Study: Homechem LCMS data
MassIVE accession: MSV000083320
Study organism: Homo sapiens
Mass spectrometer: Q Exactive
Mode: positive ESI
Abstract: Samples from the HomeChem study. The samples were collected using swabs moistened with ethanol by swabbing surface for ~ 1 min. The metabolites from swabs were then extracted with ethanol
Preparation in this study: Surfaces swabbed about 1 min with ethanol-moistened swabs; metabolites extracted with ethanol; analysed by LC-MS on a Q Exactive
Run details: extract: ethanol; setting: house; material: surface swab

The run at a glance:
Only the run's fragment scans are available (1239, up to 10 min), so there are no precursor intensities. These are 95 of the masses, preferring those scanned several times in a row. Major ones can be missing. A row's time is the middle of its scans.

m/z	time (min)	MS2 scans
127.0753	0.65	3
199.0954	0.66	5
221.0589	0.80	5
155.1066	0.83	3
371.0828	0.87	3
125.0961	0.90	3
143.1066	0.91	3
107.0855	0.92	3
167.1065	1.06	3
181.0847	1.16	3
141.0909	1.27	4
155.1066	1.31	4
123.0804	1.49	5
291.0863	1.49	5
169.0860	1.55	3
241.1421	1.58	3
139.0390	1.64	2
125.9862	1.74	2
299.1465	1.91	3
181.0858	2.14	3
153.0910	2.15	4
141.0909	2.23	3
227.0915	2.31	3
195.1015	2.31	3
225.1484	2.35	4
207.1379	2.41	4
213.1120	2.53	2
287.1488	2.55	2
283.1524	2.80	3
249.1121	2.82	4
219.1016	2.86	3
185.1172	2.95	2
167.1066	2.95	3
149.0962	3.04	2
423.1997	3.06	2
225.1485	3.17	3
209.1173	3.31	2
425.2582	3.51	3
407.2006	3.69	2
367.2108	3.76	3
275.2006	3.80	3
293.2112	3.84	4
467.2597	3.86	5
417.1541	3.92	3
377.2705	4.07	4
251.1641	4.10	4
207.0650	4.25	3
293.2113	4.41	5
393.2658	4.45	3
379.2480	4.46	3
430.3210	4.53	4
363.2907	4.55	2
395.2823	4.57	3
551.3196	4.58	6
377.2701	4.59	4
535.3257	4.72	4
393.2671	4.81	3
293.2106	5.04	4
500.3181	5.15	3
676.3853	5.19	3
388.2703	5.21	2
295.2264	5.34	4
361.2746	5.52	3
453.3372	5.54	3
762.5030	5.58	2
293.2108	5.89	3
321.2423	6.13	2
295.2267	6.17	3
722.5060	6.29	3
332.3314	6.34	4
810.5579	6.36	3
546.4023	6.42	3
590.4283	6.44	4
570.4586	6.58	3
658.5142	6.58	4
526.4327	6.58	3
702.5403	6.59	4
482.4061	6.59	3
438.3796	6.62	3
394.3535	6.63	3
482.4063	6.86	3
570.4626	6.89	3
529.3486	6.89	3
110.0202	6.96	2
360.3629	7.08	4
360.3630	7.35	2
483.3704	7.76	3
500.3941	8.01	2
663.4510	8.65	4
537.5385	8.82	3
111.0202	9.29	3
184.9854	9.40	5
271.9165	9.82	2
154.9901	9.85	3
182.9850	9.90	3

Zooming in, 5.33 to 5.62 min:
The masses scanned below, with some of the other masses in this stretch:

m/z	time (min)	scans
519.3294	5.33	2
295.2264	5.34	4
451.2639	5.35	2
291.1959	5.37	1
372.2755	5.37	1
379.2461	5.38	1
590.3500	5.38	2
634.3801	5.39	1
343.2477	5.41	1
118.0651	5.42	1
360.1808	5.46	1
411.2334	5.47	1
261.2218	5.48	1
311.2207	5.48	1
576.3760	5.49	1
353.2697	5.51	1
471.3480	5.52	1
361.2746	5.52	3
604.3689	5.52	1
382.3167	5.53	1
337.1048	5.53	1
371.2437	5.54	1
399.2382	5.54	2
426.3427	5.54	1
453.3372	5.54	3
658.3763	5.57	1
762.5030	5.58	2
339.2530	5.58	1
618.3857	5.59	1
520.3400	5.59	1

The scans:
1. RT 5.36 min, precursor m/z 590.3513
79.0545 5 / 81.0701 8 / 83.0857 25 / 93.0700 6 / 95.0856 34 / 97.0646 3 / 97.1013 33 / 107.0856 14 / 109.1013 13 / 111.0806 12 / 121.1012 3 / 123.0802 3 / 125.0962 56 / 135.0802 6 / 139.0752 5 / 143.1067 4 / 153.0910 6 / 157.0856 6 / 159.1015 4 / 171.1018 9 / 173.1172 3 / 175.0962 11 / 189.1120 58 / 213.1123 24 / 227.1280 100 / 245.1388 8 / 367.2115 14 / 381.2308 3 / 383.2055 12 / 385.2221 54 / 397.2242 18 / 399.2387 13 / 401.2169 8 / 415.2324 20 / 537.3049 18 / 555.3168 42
Fragments with one fitting formula: 171.1018 C9H15O3+, 125.0962 C8H13O+, 111.0806 C7H11O+, 109.1013 C8H13+, 107.0856 C8H11+, 97.1013 C7H13+, 95.0856 C7H11+, 93.0700 C7H9+, 83.0857 C6H11+, 81.0701 C6H9+, 79.0545 C6H7+. Ranked ion formulas (unconfirmed): C29H52NO11+, score 0.21. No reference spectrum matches.

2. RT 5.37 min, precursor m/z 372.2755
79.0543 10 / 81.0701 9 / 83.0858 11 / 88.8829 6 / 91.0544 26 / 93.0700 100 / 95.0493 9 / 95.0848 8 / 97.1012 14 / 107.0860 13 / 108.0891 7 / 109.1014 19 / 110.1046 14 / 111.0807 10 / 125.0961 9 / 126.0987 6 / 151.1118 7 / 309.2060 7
C20H38NO5+; most likely C20H34O5 as [M+NH4]+. No structure assigned. This scan alone may not settle the call. Confidence 0.72.
Peak formulas, by exact mass:
  79.0543 C6H7+
  81.0701 C6H9+
  83.0858 C6H11+
  91.0544 C7H7+
  93.0700 C7H9+
  95.0493 C6H7O+
  95.0848 C7H11+
  97.1012 C7H13+
  107.0860 C8H11+
  109.1014 C8H13+
  111.0807 C7H11O+
  125.0961 C8H13O+
  151.1118 C10H15O+
  309.2060 C18H29O4+

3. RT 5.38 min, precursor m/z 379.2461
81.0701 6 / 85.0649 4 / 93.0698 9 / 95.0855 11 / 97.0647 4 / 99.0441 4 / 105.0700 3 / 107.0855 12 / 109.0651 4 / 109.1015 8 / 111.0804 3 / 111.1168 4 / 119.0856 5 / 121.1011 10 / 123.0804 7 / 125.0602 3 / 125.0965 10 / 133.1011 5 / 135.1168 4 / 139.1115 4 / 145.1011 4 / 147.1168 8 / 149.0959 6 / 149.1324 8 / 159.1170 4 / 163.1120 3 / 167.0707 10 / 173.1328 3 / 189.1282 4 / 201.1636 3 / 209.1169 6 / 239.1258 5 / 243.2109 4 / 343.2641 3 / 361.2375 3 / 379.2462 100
Ranked ion formulas (unconfirmed): C22H35O5+, score 0.71; C20H36NaO5+, score 0.18. Under C22H35O5+: assigned product ions: 361.2375 C22H33O4+, 243.2109 C18H27+, 209.1169 C12H17O3+, 201.1636 C15H21+, 189.1282 C13H17O+, 173.1328 C13H17+, 167.0707 C9H11O3+, 163.1120 C11H15O+, 159.1170 C12H15+, 149.1324 C11H17+, 149.0959 C10H13O+, 147.1168 C11H15+, 145.1011 C11H13+, 139.1115 C9H15O+, 135.1168 C10H15+, 133.1011 C10H13+, 125.0965 C8H13O+, 125.0602 C7H9O2+, 123.0804 C8H11O+, 121.1011 C9H13+, 119.0856 C9H11+, 111.1168 C8H15+, 111.0804 C7H11O+, 109.1015 C8H13+, 109.0651 C7H9O+, 107.0855 C8H11+, 105.0700 C8H9+, 99.0441 C5H7O2+, 97.0647 C6H9O+, 95.0855 C7H11+, 93.0698 C7H9+, 85.0649 C5H9O+, 81.0701 C6H9+. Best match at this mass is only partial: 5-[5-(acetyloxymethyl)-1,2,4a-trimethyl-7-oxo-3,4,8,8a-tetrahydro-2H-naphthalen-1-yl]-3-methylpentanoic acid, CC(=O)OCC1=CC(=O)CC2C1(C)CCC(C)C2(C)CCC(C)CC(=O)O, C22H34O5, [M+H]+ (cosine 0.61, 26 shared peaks). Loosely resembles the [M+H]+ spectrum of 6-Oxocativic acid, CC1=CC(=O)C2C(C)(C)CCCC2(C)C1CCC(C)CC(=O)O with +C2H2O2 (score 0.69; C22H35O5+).

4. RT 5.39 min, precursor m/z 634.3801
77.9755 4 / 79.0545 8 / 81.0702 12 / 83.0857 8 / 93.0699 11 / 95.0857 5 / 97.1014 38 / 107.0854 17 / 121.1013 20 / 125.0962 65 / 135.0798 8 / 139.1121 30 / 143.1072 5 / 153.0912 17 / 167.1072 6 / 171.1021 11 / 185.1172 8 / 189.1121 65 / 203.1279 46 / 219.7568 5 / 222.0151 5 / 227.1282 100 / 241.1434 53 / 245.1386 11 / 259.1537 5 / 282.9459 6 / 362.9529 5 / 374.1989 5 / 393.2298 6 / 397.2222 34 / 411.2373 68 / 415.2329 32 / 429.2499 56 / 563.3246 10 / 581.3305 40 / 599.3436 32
Ion formula probably C31H56NO12+.
Peak formulas, by exact mass:
  79.0545 C6H7+
  81.0702 C6H9+
  83.0857 C6H11+
  93.0699 C7H9+
  95.0857 C7H11+
  97.1014 C7H13+
  107.0854 C8H11+
  121.1013 C9H13+
  125.0962 C8H13O+
  135.0798 C9H11O+
  139.1121 C9H15O+
  143.1072 C8H15O2+
  153.0912 C9H13O2+
  167.1072 C10H15O2+
  171.1021 C9H15O3+
  185.1172 C10H17O3+
  189.1121 C9H17O4+
  203.1279 C10H19O4+
  227.1282 C12H19O4+
  241.1434 C13H21O4+
  245.1386 C12H21O5+
  259.1537 C13H23O5+
  397.2222 C21H33O7+
  411.2373 C22H35O7+
  415.2329 C21H35O8+
  429.2499 C22H37O8+
  581.3305 C31H49O10+ (loss of 2 H2O + NH3)
  599.3436 C31H51O11+ (loss of H2O + NH3)

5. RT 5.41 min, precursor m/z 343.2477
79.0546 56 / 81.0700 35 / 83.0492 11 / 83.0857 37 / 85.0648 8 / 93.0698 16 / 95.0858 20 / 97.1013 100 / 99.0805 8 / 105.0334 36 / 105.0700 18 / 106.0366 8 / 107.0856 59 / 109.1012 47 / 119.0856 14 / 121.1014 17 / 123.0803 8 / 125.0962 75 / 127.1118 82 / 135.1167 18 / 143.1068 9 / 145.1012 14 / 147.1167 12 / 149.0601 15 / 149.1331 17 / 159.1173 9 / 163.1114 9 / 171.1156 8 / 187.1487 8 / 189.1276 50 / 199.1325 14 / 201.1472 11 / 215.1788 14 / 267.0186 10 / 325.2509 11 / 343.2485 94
Ion formula probably C19H35O5+.
Peak formulas, by exact mass:
  79.0546 C6H7+
  81.0700 C6H9+
  83.0492 C5H7O+
  83.0857 C6H11+
  85.0648 C5H9O+
  93.0698 C7H9+
  95.0858 C7H11+
  97.1013 C7H13+
  99.0805 C6H11O+
  105.0334 C7H5O+
  105.0700 C8H9+
  107.0856 C8H11+
  109.1012 C8H13+
  119.0856 C9H11+
  121.1014 C9H13+
  123.0803 C8H11O+
  125.0962 C8H13O+
  127.1118 C8H15O+
  135.1167 C10H15+
  143.1068 C8H15O2+
  145.1012 C11H13+
  147.1167 C11H15+
  149.0601 C9H9O2+
  149.1331 C11H17+
  159.1173 C12H15+
  163.1114 C11H15O+
  187.1487 C14H19+
  199.1325 C11H19O3+
  215.1788 C16H23+
  343.2485 C19H35O5+ (precursor)

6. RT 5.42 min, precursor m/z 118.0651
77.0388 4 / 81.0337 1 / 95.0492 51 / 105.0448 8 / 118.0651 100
Ion formula probably C8H8N+.

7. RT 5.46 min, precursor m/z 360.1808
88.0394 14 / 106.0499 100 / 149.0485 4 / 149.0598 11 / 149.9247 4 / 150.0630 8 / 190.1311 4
Fragments with one fitting formula: 106.0499 C3H8NO3+, 88.0394 C3H6NO2+. No formula scored well. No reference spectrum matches.

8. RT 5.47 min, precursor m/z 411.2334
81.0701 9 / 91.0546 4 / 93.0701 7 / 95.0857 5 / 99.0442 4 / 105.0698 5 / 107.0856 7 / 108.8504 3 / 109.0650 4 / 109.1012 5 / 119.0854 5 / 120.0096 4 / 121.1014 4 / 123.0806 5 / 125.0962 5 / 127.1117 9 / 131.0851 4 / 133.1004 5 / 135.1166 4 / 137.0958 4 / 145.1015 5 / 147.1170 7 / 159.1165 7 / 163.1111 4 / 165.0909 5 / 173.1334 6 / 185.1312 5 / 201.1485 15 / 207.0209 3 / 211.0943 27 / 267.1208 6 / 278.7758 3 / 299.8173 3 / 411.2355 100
Ion formula probably C20H36NaO7+.
Peak formulas, by exact mass:
  81.0701 C6H9+
  91.0546 C7H7+
  93.0701 C7H9+
  95.0857 C7H11+
  99.0442 C5H7O2+
  105.0698 C8H9+
  107.0856 C8H11+
  109.0650 C7H9O+
  109.1012 C8H13+
  119.0854 C9H11+
  121.1014 C9H13+
  123.0806 C8H11O+
  125.0962 C8H13O+
  127.1117 C8H15O+
  131.0851 C10H11+
  133.1004 C10H13+
  135.1166 C10H15+
  137.0958 C9H13O+
  145.1015 C11H13+
  147.1170 C11H15+
  159.1165 C12H15+
  163.1111 C11H15O+
  165.0909 C10H13O2+
  173.1334 C13H17+
  201.1485 C11H21O3+
  211.0943 C9H16NaO4+
  267.1208 C12H20NaO5+
  411.2355 C20H36NaO7+ (precursor)

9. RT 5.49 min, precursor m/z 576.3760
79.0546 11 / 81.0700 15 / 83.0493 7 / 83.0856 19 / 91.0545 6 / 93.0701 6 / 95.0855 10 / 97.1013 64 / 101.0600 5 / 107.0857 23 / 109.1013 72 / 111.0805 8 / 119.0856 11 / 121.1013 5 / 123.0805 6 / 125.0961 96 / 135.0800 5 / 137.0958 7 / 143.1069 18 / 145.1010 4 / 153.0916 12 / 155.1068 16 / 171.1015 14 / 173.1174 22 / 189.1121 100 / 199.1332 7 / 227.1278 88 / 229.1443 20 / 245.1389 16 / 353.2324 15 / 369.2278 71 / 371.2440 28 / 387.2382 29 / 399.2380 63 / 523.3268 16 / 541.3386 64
Ion formula probably C29H54NO10+.
Peak formulas, by exact mass:
  79.0546 C6H7+
  81.0700 C6H9+
  83.0493 C5H7O+
  83.0856 C6H11+
  91.0545 C7H7+
  93.0701 C7H9+
  95.0855 C7H11+
  97.1013 C7H13+
  101.0600 C5H9O2+
  107.0857 C8H11+
  109.1013 C8H13+
  111.0805 C7H11O+
  119.0856 C9H11+
  121.1013 C9H13+
  123.0805 C8H11O+
  125.0961 C8H13O+
  135.0800 C9H11O+
  137.0958 C9H13O+
  143.1069 C8H15O2+
  145.1010 C11H13+
  153.0916 C9H13O2+
  155.1068 C9H15O2+
  171.1015 C9H15O3+
  173.1174 C9H17O3+
  189.1121 C9H17O4+
  199.1332 C11H19O3+
  227.1278 C12H19O4+
  229.1443 C12H21O4+
  245.1389 C12H21O5+
  353.2324 C20H33O5+
  369.2278 C20H33O6+
  371.2440 C20H35O6+
  387.2382 C20H35O7+
  399.2380 C21H35O7+
  523.3268 C29H47O8+ (loss of 2 H2O + NH3)
  541.3386 C29H49O9+ (loss of H2O + NH3)

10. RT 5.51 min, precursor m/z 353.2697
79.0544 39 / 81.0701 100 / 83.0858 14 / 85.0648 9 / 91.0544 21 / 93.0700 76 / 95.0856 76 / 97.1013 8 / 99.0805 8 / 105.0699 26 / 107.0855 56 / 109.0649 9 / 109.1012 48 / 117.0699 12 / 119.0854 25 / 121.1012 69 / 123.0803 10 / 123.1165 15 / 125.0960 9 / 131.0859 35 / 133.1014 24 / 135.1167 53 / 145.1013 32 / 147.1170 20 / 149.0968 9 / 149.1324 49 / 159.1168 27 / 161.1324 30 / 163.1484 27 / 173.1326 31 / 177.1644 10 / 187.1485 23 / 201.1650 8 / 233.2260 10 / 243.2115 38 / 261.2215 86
A weak lead: MG 18:3, C21H36O4, [M+H]+. Confidence 0.56.
Peak formulas, by exact mass:
  79.0544 C6H7+
  81.0701 C6H9+
  83.0858 C6H11+
  85.0648 C5H9O+
  91.0544 C7H7+
  93.0700 C7H9+
  95.0856 C7H11+
  97.1013 C7H13+
  99.0805 C6H11O+
  105.0699 C8H9+
  107.0855 C8H11+
  109.0649 C7H9O+
  109.1012 C8H13+
  117.0699 C9H9+
  119.0854 C9H11+
  121.1012 C9H13+
  123.0803 C8H11O+
  123.1165 C9H15+
  125.0960 C8H13O+
  131.0859 C10H11+
  133.1014 C10H13+
  135.1167 C10H15+
  145.1013 C11H13+
  147.1170 C11H15+
  149.0968 C10H13O+
  149.1324 C11H17+
  159.1168 C12H15+
  161.1324 C12H17+
  163.1484 C12H19+
  173.1326 C13H17+
  177.1644 C13H21+
  187.1485 C14H19+
  233.2260 C17H29+
  243.2115 C18H27+
  261.2215 C18H29O+ (loss of C3H8O3)

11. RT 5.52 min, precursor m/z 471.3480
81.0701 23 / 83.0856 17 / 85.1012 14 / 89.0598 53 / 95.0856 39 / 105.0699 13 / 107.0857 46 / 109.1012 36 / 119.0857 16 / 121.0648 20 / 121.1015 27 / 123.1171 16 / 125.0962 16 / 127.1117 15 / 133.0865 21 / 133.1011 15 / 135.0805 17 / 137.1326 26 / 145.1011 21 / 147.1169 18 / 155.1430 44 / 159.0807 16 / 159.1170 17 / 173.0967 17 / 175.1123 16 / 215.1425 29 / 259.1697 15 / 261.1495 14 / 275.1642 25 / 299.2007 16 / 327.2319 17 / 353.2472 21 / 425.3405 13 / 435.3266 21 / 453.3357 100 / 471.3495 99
C30H47O4+; most likely C30H46O4 as [M+H]+. No structure assigned. Confidence 0.82.
Peak formulas, by exact mass:
  81.0701 C6H9+
  83.0856 C6H11+
  85.1012 C6H13+
  95.0856 C7H11+
  105.0699 C8H9+
  107.0857 C8H11+
  109.1012 C8H13+
  119.0857 C9H11+
  121.0648 C8H9O+
  121.1015 C9H13+
  123.1171 C9H15+
  125.0962 C8H13O+
  127.1117 C8H15O+
  133.1011 C10H13+
  135.0805 C9H11O+
  137.1326 C10H17+
  145.1011 C11H13+
  147.1169 C11H15+
  155.1430 C10H19O+
  159.0807 C11H11O+
  159.1170 C12H15+
  173.0967 C12H13O+
  175.1123 C12H15O+
  215.1425 C15H19O+
  259.1697 C17H23O2+
  261.1495 C16H21O3+
  275.1642 C17H23O3+
  299.2007 C20H27O2+
  327.2319 C22H31O2+
  353.2472 C24H33O2+
  425.3405 C29H45O2+ (loss of CH2O2)
  435.3266 C30H43O2+ (loss of 2 H2O)
  453.3357 C30H45O3+ (loss of H2O)
  471.3495 C30H47O4+ (precursor)
Candidates for C30H46O4 [M+H]+, with the chance of each:
  11% CC(C)C(=O)CCC(C)C1CCC2(C)C3=C(C(=O)CC12C)C1(C)CCC(O)C(C)(C)C1CC3=O
  4% 11-Keto-beta-boswellic acid, CC1CCC2(C)CCC3(C)C(=CC(=O)C4C5(C)CCC(O)C(C)(C(=O)O)C5CCC43C)C2C1C
  85% not listed

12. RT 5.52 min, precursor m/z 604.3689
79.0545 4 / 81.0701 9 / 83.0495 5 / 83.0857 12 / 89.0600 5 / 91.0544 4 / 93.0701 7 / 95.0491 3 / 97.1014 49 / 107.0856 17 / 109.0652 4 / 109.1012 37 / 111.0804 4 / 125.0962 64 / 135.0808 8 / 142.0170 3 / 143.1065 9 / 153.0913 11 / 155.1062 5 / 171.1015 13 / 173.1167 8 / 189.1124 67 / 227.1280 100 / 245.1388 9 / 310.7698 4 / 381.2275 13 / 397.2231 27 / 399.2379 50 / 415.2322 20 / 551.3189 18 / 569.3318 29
Ion formula probably C30H54NO11+.
Peak formulas, by exact mass:
  79.0545 C6H7+
  81.0701 C6H9+
  83.0495 C5H7O+
  83.0857 C6H11+
  89.0600 C4H9O2+
  93.0701 C7H9+
  97.1014 C7H13+
  107.0856 C8H11+
  109.1012 C8H13+
  111.0804 C7H11O+
  125.0962 C8H13O+
  135.0808 C9H11O+
  143.1065 C8H15O2+
  153.0913 C9H13O2+
  155.1062 C9H15O2+
  171.1015 C9H15O3+
  173.1167 C9H17O3+
  189.1124 C9H17O4+
  227.1280 C12H19O4+
  245.1388 C12H21O5+
  381.2275 C21H33O6+
  397.2231 C21H33O7+
  399.2379 C21H35O7+
  415.2322 C21H35O8+
  551.3189 C30H47O9+ (loss of 2 H2O + NH3)
  569.3318 C30H49O10+ (loss of H2O + NH3)

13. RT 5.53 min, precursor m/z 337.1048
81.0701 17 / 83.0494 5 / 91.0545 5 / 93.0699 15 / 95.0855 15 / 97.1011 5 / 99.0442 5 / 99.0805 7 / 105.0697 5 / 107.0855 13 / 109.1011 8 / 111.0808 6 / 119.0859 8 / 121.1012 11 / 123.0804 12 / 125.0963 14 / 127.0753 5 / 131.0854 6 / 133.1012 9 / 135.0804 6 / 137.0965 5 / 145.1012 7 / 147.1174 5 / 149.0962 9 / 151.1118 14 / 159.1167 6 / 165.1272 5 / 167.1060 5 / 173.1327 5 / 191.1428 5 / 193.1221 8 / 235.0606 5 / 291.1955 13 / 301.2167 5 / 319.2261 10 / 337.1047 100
Ion formula probably C18H18NaO5+. Confidence 0.68.
Peak formulas, by exact mass:
  81.0701 C6H9+
  83.0494 C5H7O+
  91.0545 C7H7+
  93.0699 C7H9+
  95.0855 C7H11+
  97.1011 C7H13+
  99.0442 C5H7O2+
  99.0805 C6H11O+
  105.0697 C8H9+
  107.0855 C8H11+
  109.1011 C8H13+
  111.0808 C7H11O+
  119.0859 C9H11+
  121.1012 C9H13+
  123.0804 C8H11O+
  125.0963 C8H13O+
  127.0753 C7H11O2+
  131.0854 C10H11+
  133.1012 C10H13+
  135.0804 C9H11O+
  137.0965 C9H13O+
  145.1012 C11H13+
  147.1174 C11H15+
  149.0962 C10H13O+
  151.1118 C10H15O+
  159.1167 C12H15+
  167.1060 C10H15O2+
  235.0606 C12H11O5+
  337.1047 C18H18NaO5+ (precursor)

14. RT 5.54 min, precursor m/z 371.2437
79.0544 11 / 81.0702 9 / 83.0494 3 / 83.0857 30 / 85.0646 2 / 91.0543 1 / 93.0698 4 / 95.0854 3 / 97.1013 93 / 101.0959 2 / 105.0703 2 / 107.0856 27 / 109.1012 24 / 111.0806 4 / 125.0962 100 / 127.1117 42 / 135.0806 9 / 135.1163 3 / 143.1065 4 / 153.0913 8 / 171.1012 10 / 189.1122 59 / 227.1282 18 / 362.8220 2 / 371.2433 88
C20H35O6+; most likely C20H34O6 as [M+H]+. No structure assigned. Confidence 0.80.
Peak formulas, by exact mass:
  79.0544 C6H7+
  81.0702 C6H9+
  83.0857 C6H11+
  97.1013 C7H13+
  107.0856 C8H11+
  109.1012 C8H13+
  125.0962 C8H13O+
  127.1117 C8H15O+
  135.0806 C9H11O+
  143.1065 C8H15O2+
  153.0913 C9H13O2+
  171.1012 C9H15O3+
  189.1122 C9H17O4+
  227.1282 C12H19O4+
  371.2433 C20H35O6+ (precursor)

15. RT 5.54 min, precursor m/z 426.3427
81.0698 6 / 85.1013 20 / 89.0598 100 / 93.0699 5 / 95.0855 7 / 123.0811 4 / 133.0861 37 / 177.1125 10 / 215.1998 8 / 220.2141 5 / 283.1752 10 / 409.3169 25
Tentatively CCCCCCCCCOCCOCCOCCOCCOCCOCCO (C21H44O7, [M+NH4]+). Confidence 0.64. Class: Organooxygen compounds.
Peak formulas, by exact mass:
  81.0698 C6H9+
  85.1013 C6H13+
  89.0598 C4H9O2+
  93.0699 C7H9+
  95.0855 C7H11+
  133.0861 C6H13O3+
  177.1125 C8H17O4+
  215.1998 C13H27O2+
  283.1752 C12H27O7+
  409.3169 C21H45O7+ (loss of NH3)
Candidates for C21H44O7 [M+NH4]+, with the chance of each:
  64% CCCCCCCCCOCCOCCOCCOCCOCCOCCO
  36% not listed

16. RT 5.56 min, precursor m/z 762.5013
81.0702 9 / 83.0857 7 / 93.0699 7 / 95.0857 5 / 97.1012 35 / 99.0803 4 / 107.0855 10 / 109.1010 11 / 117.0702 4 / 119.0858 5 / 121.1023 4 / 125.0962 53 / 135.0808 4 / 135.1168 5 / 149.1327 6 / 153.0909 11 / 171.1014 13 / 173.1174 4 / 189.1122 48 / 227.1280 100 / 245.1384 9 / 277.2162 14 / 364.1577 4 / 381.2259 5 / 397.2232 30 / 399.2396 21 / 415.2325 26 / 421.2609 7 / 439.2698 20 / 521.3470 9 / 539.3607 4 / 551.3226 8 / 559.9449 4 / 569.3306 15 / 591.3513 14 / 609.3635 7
C39H72NO13+; most likely C39H68O13 as [M+NH4]+. No structure assigned. Confidence 0.74.
Peak formulas, by exact mass:
  81.0702 C6H9+
  83.0857 C6H11+
  93.0699 C7H9+
  95.0857 C7H11+
  97.1012 C7H13+
  99.0803 C6H11O+
  107.0855 C8H11+
  109.1010 C8H13+
  117.0702 C9H9+
  119.0858 C9H11+
  125.0962 C8H13O+
  135.1168 C10H15+
  149.1327 C11H17+
  153.0909 C9H13O2+
  171.1014 C9H15O3+
  173.1174 C9H17O3+
  189.1122 C9H17O4+
  227.1280 C12H19O4+
  245.1384 C12H21O5+
  277.2162 C18H29O2+
  381.2259 C21H33O6+
  397.2232 C21H33O7+
  399.2396 C21H35O7+
  415.2325 C21H35O8+
  439.2698 C24H39O7+

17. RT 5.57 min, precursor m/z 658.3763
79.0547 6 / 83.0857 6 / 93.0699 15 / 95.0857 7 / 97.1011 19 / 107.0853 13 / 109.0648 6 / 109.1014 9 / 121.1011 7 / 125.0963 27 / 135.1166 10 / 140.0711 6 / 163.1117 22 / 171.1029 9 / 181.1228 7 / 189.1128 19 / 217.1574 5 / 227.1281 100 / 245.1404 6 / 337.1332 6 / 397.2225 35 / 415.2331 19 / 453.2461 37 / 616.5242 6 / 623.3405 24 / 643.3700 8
Ion formula probably C33H56NO12+. This scan alone may not settle the call. Confidence 0.72.
Peak formulas, by exact mass:
  79.0547 C6H7+
  83.0857 C6H11+
  93.0699 C7H9+
  95.0857 C7H11+
  97.1011 C7H13+
  107.0853 C8H11+
  109.0648 C7H9O+
  109.1014 C8H13+
  121.1011 C9H13+
  125.0963 C8H13O+
  135.1166 C10H15+
  163.1117 C11H15O+
  181.1228 C11H17O2+
  189.1128 C9H17O4+
  227.1281 C12H19O4+
  397.2225 C21H33O7+
  415.2331 C21H35O8+
  623.3405 C33H51O11+ (loss of H2O + NH3)

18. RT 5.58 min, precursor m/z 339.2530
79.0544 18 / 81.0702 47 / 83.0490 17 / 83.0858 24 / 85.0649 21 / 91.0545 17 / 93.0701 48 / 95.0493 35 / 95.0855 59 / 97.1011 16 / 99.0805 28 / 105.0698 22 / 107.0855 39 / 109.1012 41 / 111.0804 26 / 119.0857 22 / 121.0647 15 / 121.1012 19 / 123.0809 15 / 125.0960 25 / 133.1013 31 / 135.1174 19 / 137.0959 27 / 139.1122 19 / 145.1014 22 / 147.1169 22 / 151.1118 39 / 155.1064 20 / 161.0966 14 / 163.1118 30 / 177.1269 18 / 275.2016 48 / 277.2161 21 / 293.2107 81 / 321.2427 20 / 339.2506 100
A weak lead: FA 18:3;O2 ethyl ester, C20H34O4, [M+H]+. Confidence 0.51.
Peak formulas, by exact mass:
  79.0544 C6H7+
  81.0702 C6H9+
  83.0490 C5H7O+
  83.0858 C6H11+
  85.0649 C5H9O+
  91.0545 C7H7+
  93.0701 C7H9+
  95.0493 C6H7O+
  95.0855 C7H11+
  97.1011 C7H13+
  99.0805 C6H11O+
  105.0698 C8H9+
  107.0855 C8H11+
  109.1012 C8H13+
  111.0804 C7H11O+
  119.0857 C9H11+
  121.0647 C8H9O+
  121.1012 C9H13+
  123.0809 C8H11O+
  125.0960 C8H13O+
  133.1013 C10H13+
  135.1174 C10H15+
  137.0959 C9H13O+
  139.1122 C9H15O+
  145.1014 C11H13+
  147.1169 C11H15+
  151.1118 C10H15O+
  155.1064 C9H15O2+
  161.0966 C11H13O+
  163.1118 C11H15O+
  177.1269 C12H17O+
  275.2016 C18H27O2+
  277.2161 C18H29O2+ (loss of C2H6O2)
  293.2107 C18H29O3+ (loss of C2H6O)
  321.2427 C20H33O3+ (loss of H2O)
  339.2506 C20H35O4+ (precursor)

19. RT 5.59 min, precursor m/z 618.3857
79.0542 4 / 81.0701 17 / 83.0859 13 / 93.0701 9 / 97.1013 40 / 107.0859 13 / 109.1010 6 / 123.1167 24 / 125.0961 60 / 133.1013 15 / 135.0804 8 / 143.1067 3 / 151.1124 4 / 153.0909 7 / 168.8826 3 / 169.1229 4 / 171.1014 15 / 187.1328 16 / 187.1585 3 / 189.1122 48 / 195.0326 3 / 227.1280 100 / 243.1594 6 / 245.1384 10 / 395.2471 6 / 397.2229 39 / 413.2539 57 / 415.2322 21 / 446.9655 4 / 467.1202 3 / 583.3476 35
Ion formula probably C31H56NO11+.
Peak formulas, by exact mass:
  81.0701 C6H9+
  83.0859 C6H11+
  93.0701 C7H9+
  97.1013 C7H13+
  107.0859 C8H11+
  109.1010 C8H13+
  123.1167 C9H15+
  125.0961 C8H13O+
  133.1013 C10H13+
  135.0804 C9H11O+
  151.1124 C10H15O+
  153.0909 C9H13O2+
  171.1014 C9H15O3+
  187.1328 C10H19O3+
  189.1122 C9H17O4+
  227.1280 C12H19O4+
  243.1594 C13H23O4+
  245.1384 C12H21O5+
  397.2229 C21H33O7+
  413.2539 C22H37O7+
  415.2322 C21H35O8+
  583.3476 C31H51O10+ (loss of H2O + NH3)

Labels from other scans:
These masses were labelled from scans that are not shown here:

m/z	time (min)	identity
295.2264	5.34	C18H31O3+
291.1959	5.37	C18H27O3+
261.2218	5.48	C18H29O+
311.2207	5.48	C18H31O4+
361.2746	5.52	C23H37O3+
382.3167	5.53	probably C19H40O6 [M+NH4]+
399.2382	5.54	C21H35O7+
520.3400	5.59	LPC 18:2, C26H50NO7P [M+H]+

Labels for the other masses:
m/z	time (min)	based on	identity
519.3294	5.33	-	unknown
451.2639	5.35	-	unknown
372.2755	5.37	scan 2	probably C20H34O5 [M+NH4]+
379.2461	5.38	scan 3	unknown
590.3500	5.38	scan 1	unknown
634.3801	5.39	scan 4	tentatively C31H56NO12+
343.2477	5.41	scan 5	tentatively C19H35O5+
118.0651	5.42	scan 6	tentatively C8H8N+
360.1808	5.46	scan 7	unknown
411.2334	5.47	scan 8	tentatively C20H36NaO7+
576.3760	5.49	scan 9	tentatively C29H54NO10+
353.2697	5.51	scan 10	tentatively MG 18:3, C21H36O4 [M+H]+
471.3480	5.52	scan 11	probably C30H46O4 [M+H]+
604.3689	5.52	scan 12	tentatively C30H54NO11+
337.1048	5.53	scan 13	tentatively C18H18NaO5+
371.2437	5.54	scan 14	probably C20H34O6 [M+H]+
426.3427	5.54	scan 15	tentatively CCCCCCCCCOCCOCCOCCOCCOCCOCCO, C21H44O7 [M+NH4]+, usually a lab contaminant
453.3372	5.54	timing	probably [M+H-H2O]+ of the molecule that gives 471.3480 (C30H46O4)
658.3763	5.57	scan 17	tentatively C33H56NO12+
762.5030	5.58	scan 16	probably C39H68O13 [M+NH4]+
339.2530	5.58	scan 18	tentatively FA 18:3;O2 ethyl ester, C20H34O4 [M+H]+
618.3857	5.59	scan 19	tentatively C31H56NO11+

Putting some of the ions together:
- At 5.52 min, 2 masses probably come from one molecule, C30H46O4: 471.3480 [M+H]+ and 453.3372 [M+H-H2O]+.